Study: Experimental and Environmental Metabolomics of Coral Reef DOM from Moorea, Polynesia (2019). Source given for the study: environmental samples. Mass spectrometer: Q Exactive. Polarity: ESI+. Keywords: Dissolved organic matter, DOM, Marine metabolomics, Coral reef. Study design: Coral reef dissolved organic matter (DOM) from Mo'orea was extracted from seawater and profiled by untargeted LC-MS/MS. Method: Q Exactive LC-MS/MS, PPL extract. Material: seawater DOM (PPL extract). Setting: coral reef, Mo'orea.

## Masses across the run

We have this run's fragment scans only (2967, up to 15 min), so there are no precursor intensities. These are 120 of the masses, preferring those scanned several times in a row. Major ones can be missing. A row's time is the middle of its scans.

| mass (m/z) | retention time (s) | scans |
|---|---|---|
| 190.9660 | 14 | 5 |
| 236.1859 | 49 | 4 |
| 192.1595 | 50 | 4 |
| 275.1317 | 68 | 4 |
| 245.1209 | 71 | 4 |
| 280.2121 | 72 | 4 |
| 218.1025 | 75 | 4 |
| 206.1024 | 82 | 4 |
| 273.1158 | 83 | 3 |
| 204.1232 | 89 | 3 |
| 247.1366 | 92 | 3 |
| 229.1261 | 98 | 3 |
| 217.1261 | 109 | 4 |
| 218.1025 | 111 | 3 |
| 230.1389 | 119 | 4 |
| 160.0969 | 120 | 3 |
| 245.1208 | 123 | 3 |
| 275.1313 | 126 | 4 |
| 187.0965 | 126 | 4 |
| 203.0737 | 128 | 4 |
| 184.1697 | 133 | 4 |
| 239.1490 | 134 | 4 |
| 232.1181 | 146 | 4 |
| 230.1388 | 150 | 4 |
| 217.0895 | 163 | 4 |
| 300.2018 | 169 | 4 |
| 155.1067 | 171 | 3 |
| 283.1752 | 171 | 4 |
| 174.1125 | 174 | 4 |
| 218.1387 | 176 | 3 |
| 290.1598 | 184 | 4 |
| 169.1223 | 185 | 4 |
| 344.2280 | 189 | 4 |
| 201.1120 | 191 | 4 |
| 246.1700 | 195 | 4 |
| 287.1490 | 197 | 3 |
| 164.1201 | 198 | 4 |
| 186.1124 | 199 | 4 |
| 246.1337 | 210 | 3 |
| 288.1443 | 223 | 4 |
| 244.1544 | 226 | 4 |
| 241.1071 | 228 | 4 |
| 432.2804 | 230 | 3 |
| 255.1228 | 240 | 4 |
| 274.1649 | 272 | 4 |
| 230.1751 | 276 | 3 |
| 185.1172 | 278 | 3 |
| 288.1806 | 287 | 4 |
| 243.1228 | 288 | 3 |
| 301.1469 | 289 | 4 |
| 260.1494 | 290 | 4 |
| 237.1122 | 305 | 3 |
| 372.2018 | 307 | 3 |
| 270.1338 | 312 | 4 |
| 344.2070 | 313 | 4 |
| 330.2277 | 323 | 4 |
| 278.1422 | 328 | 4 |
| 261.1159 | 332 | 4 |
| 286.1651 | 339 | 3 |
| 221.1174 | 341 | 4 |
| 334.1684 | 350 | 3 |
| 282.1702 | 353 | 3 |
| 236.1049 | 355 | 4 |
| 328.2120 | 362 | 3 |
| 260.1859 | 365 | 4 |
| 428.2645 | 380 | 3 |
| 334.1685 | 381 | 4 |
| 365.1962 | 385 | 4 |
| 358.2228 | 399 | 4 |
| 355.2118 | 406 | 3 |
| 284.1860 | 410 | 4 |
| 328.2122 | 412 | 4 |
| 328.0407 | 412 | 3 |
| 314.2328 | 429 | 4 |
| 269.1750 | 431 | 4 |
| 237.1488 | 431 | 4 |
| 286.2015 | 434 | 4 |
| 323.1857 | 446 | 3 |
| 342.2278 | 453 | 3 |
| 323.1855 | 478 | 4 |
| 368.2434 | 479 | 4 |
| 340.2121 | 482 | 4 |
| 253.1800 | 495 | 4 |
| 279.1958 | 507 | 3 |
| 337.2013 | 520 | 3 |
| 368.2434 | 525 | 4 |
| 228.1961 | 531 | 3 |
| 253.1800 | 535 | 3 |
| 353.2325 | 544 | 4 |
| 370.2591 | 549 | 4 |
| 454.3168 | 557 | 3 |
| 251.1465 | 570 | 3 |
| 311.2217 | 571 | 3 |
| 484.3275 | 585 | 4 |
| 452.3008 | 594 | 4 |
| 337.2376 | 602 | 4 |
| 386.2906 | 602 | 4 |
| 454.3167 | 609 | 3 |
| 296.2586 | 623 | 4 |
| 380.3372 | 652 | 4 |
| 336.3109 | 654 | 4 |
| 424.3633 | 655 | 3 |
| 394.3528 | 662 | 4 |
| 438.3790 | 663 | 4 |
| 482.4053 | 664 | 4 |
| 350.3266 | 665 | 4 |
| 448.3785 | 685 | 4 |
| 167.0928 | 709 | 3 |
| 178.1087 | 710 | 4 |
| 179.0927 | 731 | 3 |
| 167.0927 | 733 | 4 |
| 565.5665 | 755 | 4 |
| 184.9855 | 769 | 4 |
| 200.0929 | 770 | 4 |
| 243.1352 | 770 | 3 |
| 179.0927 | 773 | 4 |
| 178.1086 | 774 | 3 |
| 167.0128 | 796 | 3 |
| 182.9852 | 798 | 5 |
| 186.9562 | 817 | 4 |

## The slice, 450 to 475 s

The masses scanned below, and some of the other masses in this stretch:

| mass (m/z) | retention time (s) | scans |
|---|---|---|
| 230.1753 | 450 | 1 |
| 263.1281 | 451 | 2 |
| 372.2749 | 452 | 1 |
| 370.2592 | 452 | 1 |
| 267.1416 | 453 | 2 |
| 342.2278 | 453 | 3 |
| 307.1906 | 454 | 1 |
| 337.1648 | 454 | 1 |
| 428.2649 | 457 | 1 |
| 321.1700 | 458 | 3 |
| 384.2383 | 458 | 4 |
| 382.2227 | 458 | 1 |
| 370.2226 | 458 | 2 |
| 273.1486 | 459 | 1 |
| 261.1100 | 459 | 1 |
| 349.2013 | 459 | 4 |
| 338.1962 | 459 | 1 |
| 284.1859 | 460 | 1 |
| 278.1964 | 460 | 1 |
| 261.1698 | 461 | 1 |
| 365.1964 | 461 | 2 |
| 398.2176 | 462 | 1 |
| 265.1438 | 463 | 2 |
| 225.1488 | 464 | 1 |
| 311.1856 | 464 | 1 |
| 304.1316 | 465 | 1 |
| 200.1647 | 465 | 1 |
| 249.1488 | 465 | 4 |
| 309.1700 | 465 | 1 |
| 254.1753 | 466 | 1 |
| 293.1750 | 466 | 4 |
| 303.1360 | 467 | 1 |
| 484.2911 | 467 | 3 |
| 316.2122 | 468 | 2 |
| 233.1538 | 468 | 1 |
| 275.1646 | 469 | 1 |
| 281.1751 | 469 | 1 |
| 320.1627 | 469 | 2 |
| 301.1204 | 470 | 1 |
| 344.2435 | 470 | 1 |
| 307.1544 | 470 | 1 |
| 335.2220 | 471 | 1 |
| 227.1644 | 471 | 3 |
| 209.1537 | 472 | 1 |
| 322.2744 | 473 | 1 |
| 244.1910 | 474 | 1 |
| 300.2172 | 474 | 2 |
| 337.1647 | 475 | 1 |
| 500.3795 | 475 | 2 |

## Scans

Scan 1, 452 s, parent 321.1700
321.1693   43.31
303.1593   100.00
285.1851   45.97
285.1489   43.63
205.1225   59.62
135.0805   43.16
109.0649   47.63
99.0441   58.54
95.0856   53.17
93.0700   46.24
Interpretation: The ion is C18H25O5+.
Assigned peaks:
- m/z 93.0700 C7H9+
- m/z 95.0856 C7H11+
- m/z 99.0441 C5H7O2+
- m/z 109.0649 C7H9O+
- m/z 205.1225 C13H17O2+ (loss of C5H8O3)
- m/z 285.1489 C18H21O3+ (loss of 2 H2O)
- m/z 303.1593 C18H23O4+ (loss of H2O)
- m/z 321.1693 C18H25O5+ precursor

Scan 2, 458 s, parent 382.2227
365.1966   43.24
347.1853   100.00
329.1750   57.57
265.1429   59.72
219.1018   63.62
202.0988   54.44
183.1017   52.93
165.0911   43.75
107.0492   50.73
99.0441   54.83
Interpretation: The ion is C20H32NO6+.
Assigned peaks:
- m/z 99.0441 C5H7O2+
- m/z 107.0492 C7H7O+
- m/z 165.0911 C10H13O2+
- m/z 183.1017 C10H15O3+ (loss of C10H17NO3)
- m/z 202.0988 C13H14O2+•
- m/z 219.1018 C13H15O3+ (loss of C7H17NO3)
- m/z 265.1429 C15H21O4+ (loss of C5H11NO2)
- m/z 329.1750 C20H25O4+ (loss of 2 H2O + NH3)
- m/z 347.1853 C20H27O5+ (loss of H2O + NH3)
- m/z 365.1966 C20H29O6+ (loss of NH3)

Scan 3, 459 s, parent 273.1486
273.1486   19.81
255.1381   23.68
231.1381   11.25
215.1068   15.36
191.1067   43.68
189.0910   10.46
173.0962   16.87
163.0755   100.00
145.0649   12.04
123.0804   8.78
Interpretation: The ion is C17H21O3+.
Assigned peaks:
- m/z 145.0649 C10H9O+ (loss of C7H12O2)
- m/z 163.0755 C10H11O2+ (loss of C7H10O)
- m/z 173.0962 C12H13O+ (loss of C5H8O2)
- m/z 189.0910 C12H13O2+ (loss of C5H8O)
- m/z 191.1067 C12H15O2+ (loss of C5H6O)
- m/z 215.1068 C14H15O2+ (loss of C3H6O)
- m/z 231.1381 C15H19O2+ (loss of C2H2O)
- m/z 255.1381 C17H19O2+ (loss of H2O)
- m/z 273.1486 C17H21O3+ precursor

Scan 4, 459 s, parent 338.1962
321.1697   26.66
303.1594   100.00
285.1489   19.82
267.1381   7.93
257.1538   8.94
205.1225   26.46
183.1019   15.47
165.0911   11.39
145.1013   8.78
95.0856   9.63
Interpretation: Ion C18H28NO5+, likely [M+NH4]+ of C18H24O5; structure open.
Assigned peaks:
- m/z 95.0856 C7H11+
- m/z 165.0911 C10H13O2+ (loss of C8H15NO3)
- m/z 183.1019 C10H15O3+ (loss of C8H13NO2)
- m/z 205.1225 C13H17O2+ (loss of C5H11NO3)
- m/z 257.1538 C17H21O2+
- m/z 267.1381 C18H19O2+
- m/z 285.1489 C18H21O3+ (loss of 2 H2O + NH3)
- m/z 303.1594 C18H23O4+ (loss of H2O + NH3)
- m/z 321.1697 C18H25O5+ (loss of NH3)

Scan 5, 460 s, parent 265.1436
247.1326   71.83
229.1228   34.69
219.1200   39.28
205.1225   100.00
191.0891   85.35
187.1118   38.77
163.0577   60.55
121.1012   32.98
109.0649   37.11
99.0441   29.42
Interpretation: The ion is C15H21O4+.
Assigned peaks:
- m/z 99.0441 C5H7O2+ (loss of C10H14O2)
- m/z 109.0649 C7H9O+ (loss of C8H12O3)
- m/z 187.1118 C13H15O+ (loss of C2H6O3)
- m/z 205.1225 C13H17O2+ (loss of C2H4O2)
- m/z 229.1228 C15H17O2+ (loss of 2 H2O)
- m/z 247.1326 C15H19O3+ (loss of H2O)

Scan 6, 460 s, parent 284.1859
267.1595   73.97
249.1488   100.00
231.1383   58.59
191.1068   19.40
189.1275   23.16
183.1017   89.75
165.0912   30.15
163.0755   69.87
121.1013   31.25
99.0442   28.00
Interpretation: Ion C15H26NO4+, likely [M+NH4]+ of C15H22O4; structure open.
Assigned peaks:
- m/z 99.0442 C5H7O2+ (loss of C10H19NO2)
- m/z 165.0912 C10H13O2+ (loss of C5H13NO2)
- m/z 183.1017 C10H15O3+ (loss of C5H11NO)
- m/z 189.1275 C13H17O+
- m/z 191.1068 C12H15O2+
- m/z 231.1383 C15H19O2+ (loss of 2 H2O + NH3)
- m/z 249.1488 C15H21O3+ (loss of H2O + NH3)
- m/z 267.1595 C15H23O4+ (loss of NH3)

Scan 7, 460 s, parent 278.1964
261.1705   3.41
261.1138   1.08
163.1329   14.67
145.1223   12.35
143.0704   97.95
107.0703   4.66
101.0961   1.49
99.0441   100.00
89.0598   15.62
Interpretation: Ion C13H28NO5+, likely [M+NH4]+ of C13H24O5; structure open.
Structure candidates for C13H24O5 [M+NH4]+, most likely first:
- 2-(2-butoxyethoxy)ethyl 4-oxopentanoate, CCCCOCCOCCOC(=O)CCC(C)=O (40%)
- something else (60%)
Assigned peaks:
- m/z 89.0598 C4H9O2+ (loss of C9H19NO3)
- m/z 99.0441 C5H7O2+
- m/z 107.0703 C4H11O3+ (loss of C9H17NO2)
- m/z 143.0704 C7H11O3+
- m/z 145.1223 C8H17O2+ (loss of C5H11NO3)
- m/z 163.1329 C8H19O3+ (loss of C5H9NO2)

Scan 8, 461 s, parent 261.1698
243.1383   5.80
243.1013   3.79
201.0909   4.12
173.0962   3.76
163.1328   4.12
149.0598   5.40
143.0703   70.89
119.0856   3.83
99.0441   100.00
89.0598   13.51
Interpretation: Tentatively 2-(2-butoxyethoxy)ethyl 4-oxopentanoate, CCCCOCCOCCOC(=O)CCC(C)=O or a related isomer (C13H24O5, [M+H]+).
Structure candidates for C13H24O5 [M+H]+, most likely first:
- 2-(2-butoxyethoxy)ethyl 4-oxopentanoate, CCCCOCCOCCOC(=O)CCC(C)=O (29%)
- something else (71%)
Assigned peaks:
- m/z 89.0598 C4H9O2+ (loss of C9H16O3)
- m/z 99.0441 C5H7O2+ (loss of C8H18O3)
- m/z 143.0703 C7H11O3+ (loss of C6H14O2)
- m/z 163.1328 C8H19O3+ (loss of C5H6O2)

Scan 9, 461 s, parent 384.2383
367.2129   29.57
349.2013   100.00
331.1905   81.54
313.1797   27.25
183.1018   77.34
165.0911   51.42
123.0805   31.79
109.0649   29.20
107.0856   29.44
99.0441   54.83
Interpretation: Ion C20H34NO6+, likely [M+NH4]+ of C20H30O6; structure open.
Assigned peaks:
- m/z 99.0441 C5H7O2+
- m/z 107.0856 C8H11+
- m/z 109.0649 C7H9O+
- m/z 165.0911 C10H13O2+
- m/z 183.1018 C10H15O3+
- m/z 313.1797 C20H25O3+
- m/z 331.1905 C20H27O4+ (loss of 2 H2O + NH3)
- m/z 349.2013 C20H29O5+ (loss of H2O + NH3)
- m/z 367.2129 C20H31O6+ (loss of NH3)

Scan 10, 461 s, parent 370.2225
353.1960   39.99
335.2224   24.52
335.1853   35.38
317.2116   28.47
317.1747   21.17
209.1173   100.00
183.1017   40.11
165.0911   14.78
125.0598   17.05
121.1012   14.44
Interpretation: Ion C19H32NO6+, likely [M+NH4]+ of C19H28O6; structure open.
Assigned peaks:
- m/z 125.0598 C7H9O2+
- m/z 165.0911 C10H13O2+
- m/z 183.1017 C10H15O3+ (loss of C9H17NO3)
- m/z 209.1173 C12H17O3+ (loss of C7H15NO3)
- m/z 317.1747 C19H25O4+ (loss of 2 H2O + NH3)
- m/z 335.1853 C19H27O5+ (loss of H2O + NH3)
- m/z 353.1960 C19H29O6+ (loss of NH3)

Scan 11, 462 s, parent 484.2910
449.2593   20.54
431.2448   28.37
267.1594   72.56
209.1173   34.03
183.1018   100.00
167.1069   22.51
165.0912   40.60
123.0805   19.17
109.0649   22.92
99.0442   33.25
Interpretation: Ion C25H42NO8+, likely [M+NH4]+ of C25H38O8; structure open.
Assigned peaks:
- m/z 99.0442 C5H7O2+
- m/z 109.0649 C7H9O+
- m/z 165.0912 C10H13O2+
- m/z 167.1069 C10H15O2+
- m/z 183.1018 C10H15O3+
- m/z 209.1173 C12H17O3+
- m/z 267.1594 C15H23O4+

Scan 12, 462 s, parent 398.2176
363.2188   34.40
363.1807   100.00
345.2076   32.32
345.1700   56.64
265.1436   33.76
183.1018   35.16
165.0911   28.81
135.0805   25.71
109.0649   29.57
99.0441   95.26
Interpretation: Ion C20H32NO7+, likely [M+NH4]+ of C20H28O7; structure open.
Assigned peaks:
- m/z 99.0441 C5H7O2+
- m/z 109.0649 C7H9O+
- m/z 165.0911 C10H13O2+
- m/z 183.1018 C10H15O3+
- m/z 265.1436 C15H21O4+ (loss of C5H11NO3)
- m/z 345.1700 C20H25O5+ (loss of 2 H2O + NH3)
- m/z 363.1807 C20H27O6+ (loss of H2O + NH3)

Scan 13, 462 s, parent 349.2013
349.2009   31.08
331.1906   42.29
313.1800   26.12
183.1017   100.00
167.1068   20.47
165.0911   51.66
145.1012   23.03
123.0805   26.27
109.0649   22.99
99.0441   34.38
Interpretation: The ion is C20H29O5+.
Assigned peaks:
- m/z 99.0441 C5H7O2+
- m/z 109.0649 C7H9O+
- m/z 165.0911 C10H13O2+ (loss of C10H16O3)
- m/z 167.1068 C10H15O2+ (loss of C10H14O3)
- m/z 183.1017 C10H15O3+ (loss of C10H14O2)
- m/z 313.1800 C20H25O3+ (loss of 2 H2O)
- m/z 331.1906 C20H27O4+ (loss of H2O)
- m/z 349.2009 C20H29O5+ precursor

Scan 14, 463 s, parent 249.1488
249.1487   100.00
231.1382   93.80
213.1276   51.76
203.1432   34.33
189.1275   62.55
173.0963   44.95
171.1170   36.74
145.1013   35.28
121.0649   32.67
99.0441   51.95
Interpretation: The ion is C15H21O3+. Likely class: Prenol lipids.
Assigned peaks:
- m/z 99.0441 C5H7O2+ (loss of C10H14O)
- m/z 121.0649 C8H9O+ (loss of C7H12O2)
- m/z 171.1170 C13H15+ (loss of C2H6O3)
- m/z 173.0963 C12H13O+ (loss of C3H8O2)
- m/z 189.1275 C13H17O+ (loss of C2H4O2)
- m/z 203.1432 C14H19O+ (loss of CH2O2)
- m/z 213.1276 C15H17O+ (loss of 2 H2O)
- m/z 231.1382 C15H19O2+ (loss of H2O)
- m/z 249.1487 C15H21O3+ precursor

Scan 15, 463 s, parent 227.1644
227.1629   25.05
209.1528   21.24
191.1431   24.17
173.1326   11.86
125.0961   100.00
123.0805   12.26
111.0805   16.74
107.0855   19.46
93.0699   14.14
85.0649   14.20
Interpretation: The ion is C13H23O3+.
Assigned peaks:
- m/z 85.0649 C5H9O+ (loss of C8H14O2)
- m/z 93.0699 C7H9+ (loss of C6H14O3)
- m/z 107.0855 C8H11+ (loss of C5H12O3)
- m/z 111.0805 C7H11O+ (loss of C6H12O2)
- m/z 125.0961 C8H13O+ (loss of C5H10O2)
- m/z 173.1326 C13H17+ (loss of 3 H2O)
- m/z 191.1431 C13H19O+ (loss of 2 H2O)
- m/z 227.1629 C13H23O3+ precursor

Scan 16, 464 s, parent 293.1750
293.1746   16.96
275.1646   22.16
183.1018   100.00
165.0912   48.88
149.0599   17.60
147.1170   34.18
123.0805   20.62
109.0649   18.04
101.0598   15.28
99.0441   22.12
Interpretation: The ion is C17H25O4+.
Assigned peaks:
- m/z 99.0441 C5H7O2+ (loss of C12H18O2)
- m/z 101.0598 C5H9O2+ (loss of C12H16O2)
- m/z 109.0649 C7H9O+ (loss of C10H16O3)
- m/z 147.1170 C11H15+ (loss of C6H10O4)
- m/z 149.0599 C9H9O2+ (loss of C8H16O2)
- m/z 165.0912 C10H13O2+ (loss of C7H12O2)
- m/z 183.1018 C10H15O3+ (loss of C7H10O)
- m/z 275.1646 C17H23O3+ (loss of H2O)
- m/z 293.1746 C17H25O4+ precursor

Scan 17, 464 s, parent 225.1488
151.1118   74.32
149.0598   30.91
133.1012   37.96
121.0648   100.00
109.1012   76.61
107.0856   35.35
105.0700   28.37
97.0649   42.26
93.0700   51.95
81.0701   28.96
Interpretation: Ion C13H21O3+, likely [M+H]+ of C13H20O3; structure open.
Assigned peaks:
- m/z 81.0701 C6H9+ (loss of C7H12O3)
- m/z 93.0700 C7H9+ (loss of C6H12O3)
- m/z 97.0649 C6H9O+ (loss of C7H12O2)
- m/z 105.0700 C8H9+ (loss of C5H12O3)
- m/z 107.0856 C8H11+ (loss of C5H10O3)
- m/z 109.1012 C8H13+ (loss of C5H8O3)
- m/z 121.0648 C8H9O+ (loss of C5H12O2)
- m/z 151.1118 C10H15O+ (loss of C3H6O2)

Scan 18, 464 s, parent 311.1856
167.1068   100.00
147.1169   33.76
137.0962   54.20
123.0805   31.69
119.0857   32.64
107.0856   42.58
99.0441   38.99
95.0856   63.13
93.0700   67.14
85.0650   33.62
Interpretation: The ion is C17H27O5+.
Assigned peaks:
- m/z 85.0650 C5H9O+
- m/z 93.0700 C7H9+
- m/z 95.0856 C7H11+
- m/z 99.0441 C5H7O2+
- m/z 107.0856 C8H11+
- m/z 119.0857 C9H11+ (loss of C8H16O5)
- m/z 137.0962 C9H13O+ (loss of C8H14O4)
- m/z 147.1169 C11H15+ (loss of C6H12O5)
- m/z 167.1068 C10H15O2+ (loss of C7H12O3)

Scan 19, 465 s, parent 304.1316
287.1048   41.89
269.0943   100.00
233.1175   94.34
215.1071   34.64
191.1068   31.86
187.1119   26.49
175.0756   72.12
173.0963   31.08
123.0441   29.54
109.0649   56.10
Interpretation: Best ion formula, uncertain: C14H23ClNO4+.
Assigned peaks:
- m/z 109.0649 C7H9O+ (loss of C7H14ClNO3)
- m/z 123.0441 C7H7O2+ (loss of C7H16ClNO2)
- m/z 173.0963 C12H13O+
- m/z 175.0756 C11H11O2+
- m/z 187.1119 C13H15O+
- m/z 191.1068 C12H15O2+
- m/z 269.0943 C14H18ClO3+ (loss of H2O + NH3)
- m/z 287.1048 C14H20ClO4+ (loss of NH3)

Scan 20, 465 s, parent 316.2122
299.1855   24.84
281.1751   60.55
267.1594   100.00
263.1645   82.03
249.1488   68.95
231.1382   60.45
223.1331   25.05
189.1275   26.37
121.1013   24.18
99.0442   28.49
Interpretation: The ion is C16H30NO5+.
Assigned peaks:
- m/z 99.0442 C5H7O2+
- m/z 189.1275 C13H17O+
- m/z 223.1331 C13H19O3+
- m/z 231.1382 C15H19O2+
- m/z 249.1488 C15H21O3+
- m/z 263.1645 C16H23O3+ (loss of 2 H2O + NH3)
- m/z 267.1594 C15H23O4+
- m/z 281.1751 C16H25O4+ (loss of H2O + NH3)
- m/z 299.1855 C16H27O5+ (loss of NH3)

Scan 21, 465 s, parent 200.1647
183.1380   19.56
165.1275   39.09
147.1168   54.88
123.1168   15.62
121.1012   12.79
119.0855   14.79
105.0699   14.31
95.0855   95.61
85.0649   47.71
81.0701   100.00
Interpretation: The ion is C11H22NO2+.
Assigned peaks:
- m/z 81.0701 C6H9+ (loss of C5H13NO2)
- m/z 85.0649 C5H9O+ (loss of C6H13NO)
- m/z 95.0855 C7H11+ (loss of C4H11NO2)
- m/z 105.0699 C8H9+
- m/z 119.0855 C9H11+
- m/z 123.1168 C9H15+ (loss of C2H7NO2)
- m/z 147.1168 C11H15+ (loss of 2 H2O + NH3)
- m/z 165.1275 C11H17O+ (loss of H2O + NH3)
- m/z 183.1380 C11H19O2+ (loss of NH3)

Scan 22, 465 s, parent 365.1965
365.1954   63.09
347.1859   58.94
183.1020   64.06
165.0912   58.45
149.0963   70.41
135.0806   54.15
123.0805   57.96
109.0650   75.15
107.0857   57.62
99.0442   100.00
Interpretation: The ion is C20H29O6+.
Assigned peaks:
- m/z 99.0442 C5H7O2+
- m/z 107.0857 C8H11+
- m/z 109.0650 C7H9O+
- m/z 165.0912 C10H13O2+
- m/z 183.1020 C10H15O3+ (loss of C10H14O3)
- m/z 347.1859 C20H27O5+ (loss of H2O)
- m/z 365.1954 C20H29O6+ precursor

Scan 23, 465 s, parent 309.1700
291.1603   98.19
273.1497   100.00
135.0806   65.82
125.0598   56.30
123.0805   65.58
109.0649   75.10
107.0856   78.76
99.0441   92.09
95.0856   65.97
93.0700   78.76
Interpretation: The ion is C17H25O5+.
Assigned peaks:
- m/z 93.0700 C7H9+
- m/z 95.0856 C7H11+
- m/z 99.0441 C5H7O2+
- m/z 107.0856 C8H11+
- m/z 109.0649 C7H9O+
- m/z 125.0598 C7H9O2+ (loss of C10H16O3)
- m/z 273.1497 C17H21O3+ (loss of 2 H2O)
- m/z 291.1603 C17H23O4+ (loss of H2O)

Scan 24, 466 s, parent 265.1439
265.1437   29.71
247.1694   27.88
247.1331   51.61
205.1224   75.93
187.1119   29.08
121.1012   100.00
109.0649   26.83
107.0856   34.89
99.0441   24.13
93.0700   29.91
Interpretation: The ion is C15H21O4+.
Assigned peaks:
- m/z 93.0700 C7H9+ (loss of C8H12O4)
- m/z 99.0441 C5H7O2+ (loss of C10H14O2)
- m/z 107.0856 C8H11+ (loss of C7H10O4)
- m/z 109.0649 C7H9O+ (loss of C8H12O3)
- m/z 187.1119 C13H15O+ (loss of C2H6O3)
- m/z 205.1224 C13H17O2+ (loss of C2H4O2)
- m/z 247.1331 C15H19O3+ (loss of H2O)
- m/z 265.1437 C15H21O4+ precursor

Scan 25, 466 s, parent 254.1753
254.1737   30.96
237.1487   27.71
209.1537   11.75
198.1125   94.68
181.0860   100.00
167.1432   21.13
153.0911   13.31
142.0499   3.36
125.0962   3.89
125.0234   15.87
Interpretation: The ion is C14H24NO3+.
Assigned peaks:
- m/z 125.0234 C6H5O3+ (loss of C8H19N)
- m/z 153.0911 C9H13O2+ (loss of C5H11NO)
- m/z 167.1432 C11H19O+ (loss of C3H5NO2)
- m/z 181.0860 C10H13O3+ (loss of C4H11N)
- m/z 198.1125 C10H16NO3+ (loss of C4H8)
- m/z 209.1537 C13H21O2+ (loss of CH3NO)
- m/z 237.1487 C14H21O3+ (loss of NH3)
- m/z 254.1737 C14H24NO3+ precursor

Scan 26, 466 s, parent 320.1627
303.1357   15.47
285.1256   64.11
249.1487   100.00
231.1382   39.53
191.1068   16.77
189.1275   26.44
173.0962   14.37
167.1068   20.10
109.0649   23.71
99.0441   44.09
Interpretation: The ion is C15H27ClNO4+.
Assigned peaks:
- m/z 99.0441 C5H7O2+
- m/z 109.0649 C7H9O+
- m/z 167.1068 C10H15O2+ (loss of C5H12ClNO2)
- m/z 173.0962 C12H13O+
- m/z 189.1275 C13H17O+
- m/z 191.1068 C12H15O2+
- m/z 285.1256 C15H22ClO3+ (loss of H2O + NH3)
- m/z 303.1357 C15H24ClO4+ (loss of NH3)

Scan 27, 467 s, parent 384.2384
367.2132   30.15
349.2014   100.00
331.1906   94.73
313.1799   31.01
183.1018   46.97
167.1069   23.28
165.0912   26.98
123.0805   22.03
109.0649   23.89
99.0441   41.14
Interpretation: Ion C20H34NO6+, likely [M+NH4]+ of C20H30O6; structure open.
Assigned peaks:
- m/z 99.0441 C5H7O2+
- m/z 109.0649 C7H9O+
- m/z 165.0912 C10H13O2+
- m/z 167.1069 C10H15O2+
- m/z 183.1018 C10H15O3+
- m/z 313.1799 C20H25O3+
- m/z 331.1906 C20H27O4+ (loss of 2 H2O + NH3)
- m/z 349.2014 C20H29O5+ (loss of H2O + NH3)

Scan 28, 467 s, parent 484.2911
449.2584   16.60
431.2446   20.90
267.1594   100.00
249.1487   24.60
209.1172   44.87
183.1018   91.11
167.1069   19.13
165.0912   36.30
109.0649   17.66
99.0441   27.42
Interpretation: Ion C25H42NO8+, likely [M+NH4]+ of C25H38O8; structure open.
Assigned peaks:
- m/z 99.0441 C5H7O2+
- m/z 109.0649 C7H9O+
- m/z 165.0912 C10H13O2+
- m/z 167.1069 C10H15O2+
- m/z 183.1018 C10H15O3+
- m/z 209.1172 C12H17O3+
- m/z 249.1487 C15H21O3+
- m/z 267.1594 C15H23O4+

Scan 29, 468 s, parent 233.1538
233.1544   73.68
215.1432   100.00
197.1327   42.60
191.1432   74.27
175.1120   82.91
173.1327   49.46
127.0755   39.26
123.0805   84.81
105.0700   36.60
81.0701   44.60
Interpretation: The ion is C15H21O2+.
Assigned peaks:
- m/z 81.0701 C6H9+ (loss of C9H12O2)
- m/z 105.0700 C8H9+ (loss of C7H12O2)
- m/z 127.0755 C7H11O2+ (loss of C8H10)
- m/z 173.1327 C13H17+ (loss of C2H4O2)
- m/z 175.1120 C12H15O+ (loss of C3H6O)
- m/z 191.1432 C13H19O+ (loss of C2H2O)
- m/z 197.1327 C15H17+ (loss of 2 H2O)
- m/z 215.1432 C15H19O+ (loss of H2O)
- m/z 233.1544 C15H21O2+ precursor

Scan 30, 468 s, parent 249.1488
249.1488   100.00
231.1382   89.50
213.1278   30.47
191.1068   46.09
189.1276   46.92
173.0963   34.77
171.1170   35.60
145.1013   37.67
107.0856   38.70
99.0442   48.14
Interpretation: The ion is C15H21O3+.
Assigned peaks:
- m/z 99.0442 C5H7O2+ (loss of C10H14O)
- m/z 107.0856 C8H11+ (loss of C7H10O3)
- m/z 171.1170 C13H15+ (loss of C2H6O3)
- m/z 173.0963 C12H13O+ (loss of C3H8O2)
- m/z 189.1276 C13H17O+ (loss of C2H4O2)
- m/z 191.1068 C12H15O2+ (loss of C3H6O)
- m/z 213.1278 C15H17O+ (loss of 2 H2O)
- m/z 231.1382 C15H19O2+ (loss of H2O)
- m/z 249.1488 C15H21O3+ precursor

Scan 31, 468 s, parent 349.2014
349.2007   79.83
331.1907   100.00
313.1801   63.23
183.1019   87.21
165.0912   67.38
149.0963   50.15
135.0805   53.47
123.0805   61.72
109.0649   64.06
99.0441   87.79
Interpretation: The ion is C20H29O5+.
Assigned peaks:
- m/z 99.0441 C5H7O2+
- m/z 109.0649 C7H9O+
- m/z 165.0912 C10H13O2+ (loss of C10H16O3)
- m/z 183.1019 C10H15O3+ (loss of C10H14O2)
- m/z 313.1801 C20H25O3+ (loss of 2 H2O)
- m/z 331.1907 C20H27O4+ (loss of H2O)
- m/z 349.2007 C20H29O5+ precursor

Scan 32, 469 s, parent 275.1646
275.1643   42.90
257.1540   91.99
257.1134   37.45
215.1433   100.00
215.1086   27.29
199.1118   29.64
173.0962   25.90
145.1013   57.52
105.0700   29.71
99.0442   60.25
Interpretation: The ion is C17H23O3+.
Assigned peaks:
- m/z 99.0442 C5H7O2+ (loss of C12H16O)
- m/z 105.0700 C8H9+ (loss of C9H14O3)
- m/z 173.0962 C12H13O+ (loss of C5H10O2)
- m/z 199.1118 C14H15O+ (loss of C3H8O2)
- m/z 215.1433 C15H19O+ (loss of C2H4O2)
- m/z 257.1540 C17H21O2+ (loss of H2O)
- m/z 275.1643 C17H23O3+ precursor

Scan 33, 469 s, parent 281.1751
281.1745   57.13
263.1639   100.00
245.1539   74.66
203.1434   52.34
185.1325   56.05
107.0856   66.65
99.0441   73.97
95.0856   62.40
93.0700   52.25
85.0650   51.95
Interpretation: The ion is C16H25O4+.
Assigned peaks:
- m/z 85.0650 C5H9O+ (loss of C11H16O3)
- m/z 93.0700 C7H9+ (loss of C9H16O4)
- m/z 95.0856 C7H11+ (loss of C9H14O4)
- m/z 99.0441 C5H7O2+ (loss of C11H18O2)
- m/z 107.0856 C8H11+ (loss of C8H14O4)
- m/z 185.1325 C14H17+
- m/z 203.1434 C14H19O+ (loss of C2H6O3)
- m/z 245.1539 C16H21O2+ (loss of 2 H2O)
- m/z 263.1639 C16H23O3+ (loss of H2O)
- m/z 281.1745 C16H25O4+ precursor

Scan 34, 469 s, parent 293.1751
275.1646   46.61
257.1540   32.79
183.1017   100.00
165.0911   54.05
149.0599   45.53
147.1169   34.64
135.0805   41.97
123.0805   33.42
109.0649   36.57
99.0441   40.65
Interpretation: The ion is C17H25O4+.
Assigned peaks:
- m/z 99.0441 C5H7O2+ (loss of C12H18O2)
- m/z 109.0649 C7H9O+ (loss of C10H16O3)
- m/z 147.1169 C11H15+ (loss of C6H10O4)
- m/z 149.0599 C9H9O2+ (loss of C8H16O2)
- m/z 165.0911 C10H13O2+ (loss of C7H12O2)
- m/z 183.1017 C10H15O3+ (loss of C7H10O)
- m/z 257.1540 C17H21O2+ (loss of 2 H2O)
- m/z 275.1646 C17H23O3+ (loss of H2O)

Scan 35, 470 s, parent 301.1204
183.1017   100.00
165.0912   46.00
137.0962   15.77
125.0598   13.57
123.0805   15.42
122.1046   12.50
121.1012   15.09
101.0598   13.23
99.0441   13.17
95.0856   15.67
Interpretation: Best ion formula, uncertain: C16H22KO3+. Another ion of the same compound would help confirm this.
Assigned peaks:
- m/z 95.0856 C7H11+
- m/z 99.0441 C5H7O2+
- m/z 101.0598 C5H9O2+
- m/z 125.0598 C7H9O2+ (loss of C9H13KO)
- m/z 137.0962 C9H13O+ (loss of C7H9KO2)
- m/z 165.0912 C10H13O2+ (loss of C6H9KO)
- m/z 183.1017 C10H15O3+ (loss of C6H7K)

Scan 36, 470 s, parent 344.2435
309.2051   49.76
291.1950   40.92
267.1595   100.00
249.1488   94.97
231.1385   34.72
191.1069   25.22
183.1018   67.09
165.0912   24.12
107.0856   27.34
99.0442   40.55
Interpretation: Ion C18H34NO5+, likely [M+NH4]+ of C18H30O5; structure open.
Structure candidates for C18H30O5 [M+NH4]+, most likely first:
- CC12OC(CC=CCCCCCCCC(=O)O)C(CCC1O)O2 (6%)
- CC1CCC2C(C)C(CCCO)OC3OC4(C)CCC1C32OO4 (4%)
- CCCOC1OC2OC3(C)CCC4C(C)CCC(C1C)C24OO3 (3%)
- CC(O)CC1OC2OC3(C)CCC4C(C)CCC(C1C)C24OO3 (3%)
- something else (84%)
Assigned peaks:
- m/z 99.0442 C5H7O2+
- m/z 107.0856 C8H11+
- m/z 165.0912 C10H13O2+
- m/z 183.1018 C10H15O3+ (loss of C8H19NO2)
- m/z 231.1385 C15H19O2+
- m/z 249.1488 C15H21O3+
- m/z 267.1595 C15H23O4+
- m/z 291.1950 C18H27O3+ (loss of 2 H2O + NH3)

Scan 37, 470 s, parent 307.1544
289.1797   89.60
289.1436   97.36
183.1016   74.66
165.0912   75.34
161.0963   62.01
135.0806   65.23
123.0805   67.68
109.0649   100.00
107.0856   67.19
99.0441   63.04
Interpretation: Best ion formula, uncertain: C17H23O5+. A better scan would help confirm this.
Assigned peaks:
- m/z 99.0441 C5H7O2+
- m/z 107.0856 C8H11+
- m/z 109.0649 C7H9O+ (loss of C10H14O4)
- m/z 161.0963 C11H13O+ (loss of C6H10O4)
- m/z 165.0912 C10H13O2+ (loss of C7H10O3)
- m/z 183.1016 C10H15O3+ (loss of C7H8O2)
- m/z 289.1436 C17H21O4+ (loss of H2O)

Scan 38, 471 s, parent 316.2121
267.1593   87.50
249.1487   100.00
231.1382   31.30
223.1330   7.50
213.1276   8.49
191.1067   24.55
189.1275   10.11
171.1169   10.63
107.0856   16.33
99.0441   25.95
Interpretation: Ion C16H30NO5+, likely [M+NH4]+ of C16H26O5; structure open.
Assigned peaks:
- m/z 99.0441 C5H7O2+
- m/z 107.0856 C8H11+
- m/z 171.1169 C13H15+
- m/z 189.1275 C13H17O+
- m/z 213.1276 C15H17O+
- m/z 223.1330 C13H19O3+
- m/z 231.1382 C15H19O2+
- m/z 249.1487 C15H21O3+
- m/z 267.1593 C15H23O4+

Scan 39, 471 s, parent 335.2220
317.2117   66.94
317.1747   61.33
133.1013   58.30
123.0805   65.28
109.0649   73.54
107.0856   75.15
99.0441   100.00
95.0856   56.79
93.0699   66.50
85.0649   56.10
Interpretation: Ion C20H31O4+, likely [M+H]+ of C20H30O4; structure open.
Assigned peaks:
- m/z 85.0649 C5H9O+
- m/z 93.0699 C7H9+
- m/z 95.0856 C7H11+
- m/z 99.0441 C5H7O2+
- m/z 107.0856 C8H11+
- m/z 109.0649 C7H9O+
- m/z 317.2117 C20H29O3+ (loss of H2O)

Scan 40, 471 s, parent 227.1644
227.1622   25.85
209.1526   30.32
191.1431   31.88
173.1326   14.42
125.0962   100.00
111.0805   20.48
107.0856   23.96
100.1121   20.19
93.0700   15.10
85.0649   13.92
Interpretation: Ion C13H23O3+, likely [M+H]+ of C13H22O3; structure open.
Assigned peaks:
- m/z 85.0649 C5H9O+ (loss of C8H14O2)
- m/z 93.0700 C7H9+ (loss of C6H14O3)
- m/z 107.0856 C8H11+ (loss of C5H12O3)
- m/z 111.0805 C7H11O+ (loss of C6H12O2)
- m/z 125.0962 C8H13O+ (loss of C5H10O2)
- m/z 173.1326 C13H17+ (loss of 3 H2O)
- m/z 191.1431 C13H19O+ (loss of 2 H2O)
- m/z 227.1622 C13H23O3+ precursor

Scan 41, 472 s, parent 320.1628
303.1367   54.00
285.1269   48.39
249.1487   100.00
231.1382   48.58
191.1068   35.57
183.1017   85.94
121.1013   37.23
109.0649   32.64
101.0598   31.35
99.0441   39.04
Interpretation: The ion is C15H27ClNO4+.
Assigned peaks:
- m/z 99.0441 C5H7O2+
- m/z 101.0598 C5H9O2+
- m/z 109.0649 C7H9O+
- m/z 183.1017 C10H15O3+ (loss of C5H12ClNO)
- m/z 191.1068 C12H15O2+
- m/z 303.1367 C15H24ClO4+ (loss of NH3)

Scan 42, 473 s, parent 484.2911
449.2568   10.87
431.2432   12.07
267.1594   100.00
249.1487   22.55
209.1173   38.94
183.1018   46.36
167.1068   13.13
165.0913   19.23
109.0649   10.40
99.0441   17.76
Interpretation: Ion C25H42NO8+, likely [M+NH4]+ of C25H38O8; structure open.
Assigned peaks:
- m/z 99.0441 C5H7O2+
- m/z 109.0649 C7H9O+
- m/z 165.0913 C10H13O2+
- m/z 167.1068 C10H15O2+
- m/z 183.1018 C10H15O3+
- m/z 209.1173 C12H17O3+
- m/z 249.1487 C15H21O3+
- m/z 267.1594 C15H23O4+
- m/z 431.2432 C25H35O6+ (loss of 2 H2O + NH3)

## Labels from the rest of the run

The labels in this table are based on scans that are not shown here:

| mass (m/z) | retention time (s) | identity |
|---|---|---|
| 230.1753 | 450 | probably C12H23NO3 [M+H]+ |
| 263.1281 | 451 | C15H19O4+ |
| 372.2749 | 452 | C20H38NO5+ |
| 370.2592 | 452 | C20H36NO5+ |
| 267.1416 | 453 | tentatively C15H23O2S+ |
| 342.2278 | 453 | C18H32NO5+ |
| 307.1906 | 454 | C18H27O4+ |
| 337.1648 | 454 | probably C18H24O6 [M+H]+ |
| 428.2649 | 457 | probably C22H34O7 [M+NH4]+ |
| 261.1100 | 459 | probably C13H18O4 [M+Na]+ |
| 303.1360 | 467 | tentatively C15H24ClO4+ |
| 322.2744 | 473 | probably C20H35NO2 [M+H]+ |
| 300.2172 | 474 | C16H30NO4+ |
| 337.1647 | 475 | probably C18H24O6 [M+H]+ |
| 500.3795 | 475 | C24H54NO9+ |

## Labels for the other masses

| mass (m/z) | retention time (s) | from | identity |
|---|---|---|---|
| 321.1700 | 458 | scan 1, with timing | probably [M+H]+ of the molecule that gives 338.1962 (C18H24O5) |
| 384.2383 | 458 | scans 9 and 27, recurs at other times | probably C20H30O6 [M+NH4]+ (perhaps background, or a peak's tail) |
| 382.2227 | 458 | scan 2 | C20H32NO6+ |
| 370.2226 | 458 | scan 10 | probably C19H28O6 [M+NH4]+ |
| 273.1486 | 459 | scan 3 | C17H21O3+ |
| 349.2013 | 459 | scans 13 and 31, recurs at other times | C20H29O5+ (perhaps background, or a peak's tail) |
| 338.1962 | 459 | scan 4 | probably C18H24O5 [M+NH4]+ |
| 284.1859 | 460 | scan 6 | probably C15H22O4 [M+NH4]+ |
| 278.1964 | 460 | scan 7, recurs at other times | probably C13H24O5 [M+NH4]+ (perhaps background, or a peak's tail) |
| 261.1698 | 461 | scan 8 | tentatively 2-(2-butoxyethoxy)ethyl 4-oxopentanoate or an isomer, C13H24O5 [M+H]+ |
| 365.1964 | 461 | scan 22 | C20H29O6+ |
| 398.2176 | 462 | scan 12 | probably C20H28O7 [M+NH4]+ |
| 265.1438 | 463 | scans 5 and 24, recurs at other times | C15H21O4+ (perhaps background, or a peak's tail) |
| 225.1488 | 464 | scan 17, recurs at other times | probably C13H20O3 [M+H]+ (perhaps background, or a peak's tail) |
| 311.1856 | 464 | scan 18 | C17H27O5+ |
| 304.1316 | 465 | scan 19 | tentatively C14H23ClNO4+ |
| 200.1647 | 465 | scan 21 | C11H22NO2+ |
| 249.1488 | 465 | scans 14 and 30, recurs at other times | C15H21O3+ (perhaps background, or a peak's tail) |
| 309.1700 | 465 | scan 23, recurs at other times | C17H25O5+ (perhaps background, or a peak's tail) |
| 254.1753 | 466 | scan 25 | C14H24NO3+ |
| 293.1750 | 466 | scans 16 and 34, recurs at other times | C17H25O4+ (perhaps background, or a peak's tail) |
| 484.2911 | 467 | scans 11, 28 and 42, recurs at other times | probably C25H38O8 [M+NH4]+ (perhaps background, or a peak's tail) |
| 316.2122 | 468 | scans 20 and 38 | probably C16H26O5 [M+NH4]+ |
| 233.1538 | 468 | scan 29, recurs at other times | C15H21O2+ (perhaps background, or a peak's tail) |
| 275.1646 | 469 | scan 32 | C17H23O3+ |
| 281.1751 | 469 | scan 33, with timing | probably [M+H-H2O]+ of the molecule that gives 316.2122 (C16H26O5) |
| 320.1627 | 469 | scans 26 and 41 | C15H27ClNO4+ |
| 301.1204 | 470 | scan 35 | tentatively C16H22KO3+ |
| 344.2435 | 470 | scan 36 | probably C18H30O5 [M+NH4]+ |
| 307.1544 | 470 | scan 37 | tentatively C17H23O5+ |
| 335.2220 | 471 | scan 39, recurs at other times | probably C20H30O4 [M+H]+ (perhaps background, or a peak's tail) |
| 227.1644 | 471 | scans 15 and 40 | probably C13H22O3 [M+H]+ |
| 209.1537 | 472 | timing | probably [M+H-H2O]+ of the molecule that gives 227.1644 (C13H22O3) |
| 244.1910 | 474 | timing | probably [M+NH4]+ of the molecule that gives 227.1644 (C13H22O3) |

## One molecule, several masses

- At 459 s, 2 masses probably come from one molecule, C18H24O5: 338.1962 [M+NH4]+ and 321.1700 [M+H]+.
- At 468 s, 2 masses probably come from one molecule, C16H26O5: 316.2122 [M+NH4]+ and 281.1751 [M+H-H2O]+.
- At 471 s, 3 masses probably come from one molecule, C13H22O3: 227.1644 [M+H]+, 244.1910 [M+NH4]+ and 209.1537 [M+H-H2O]+.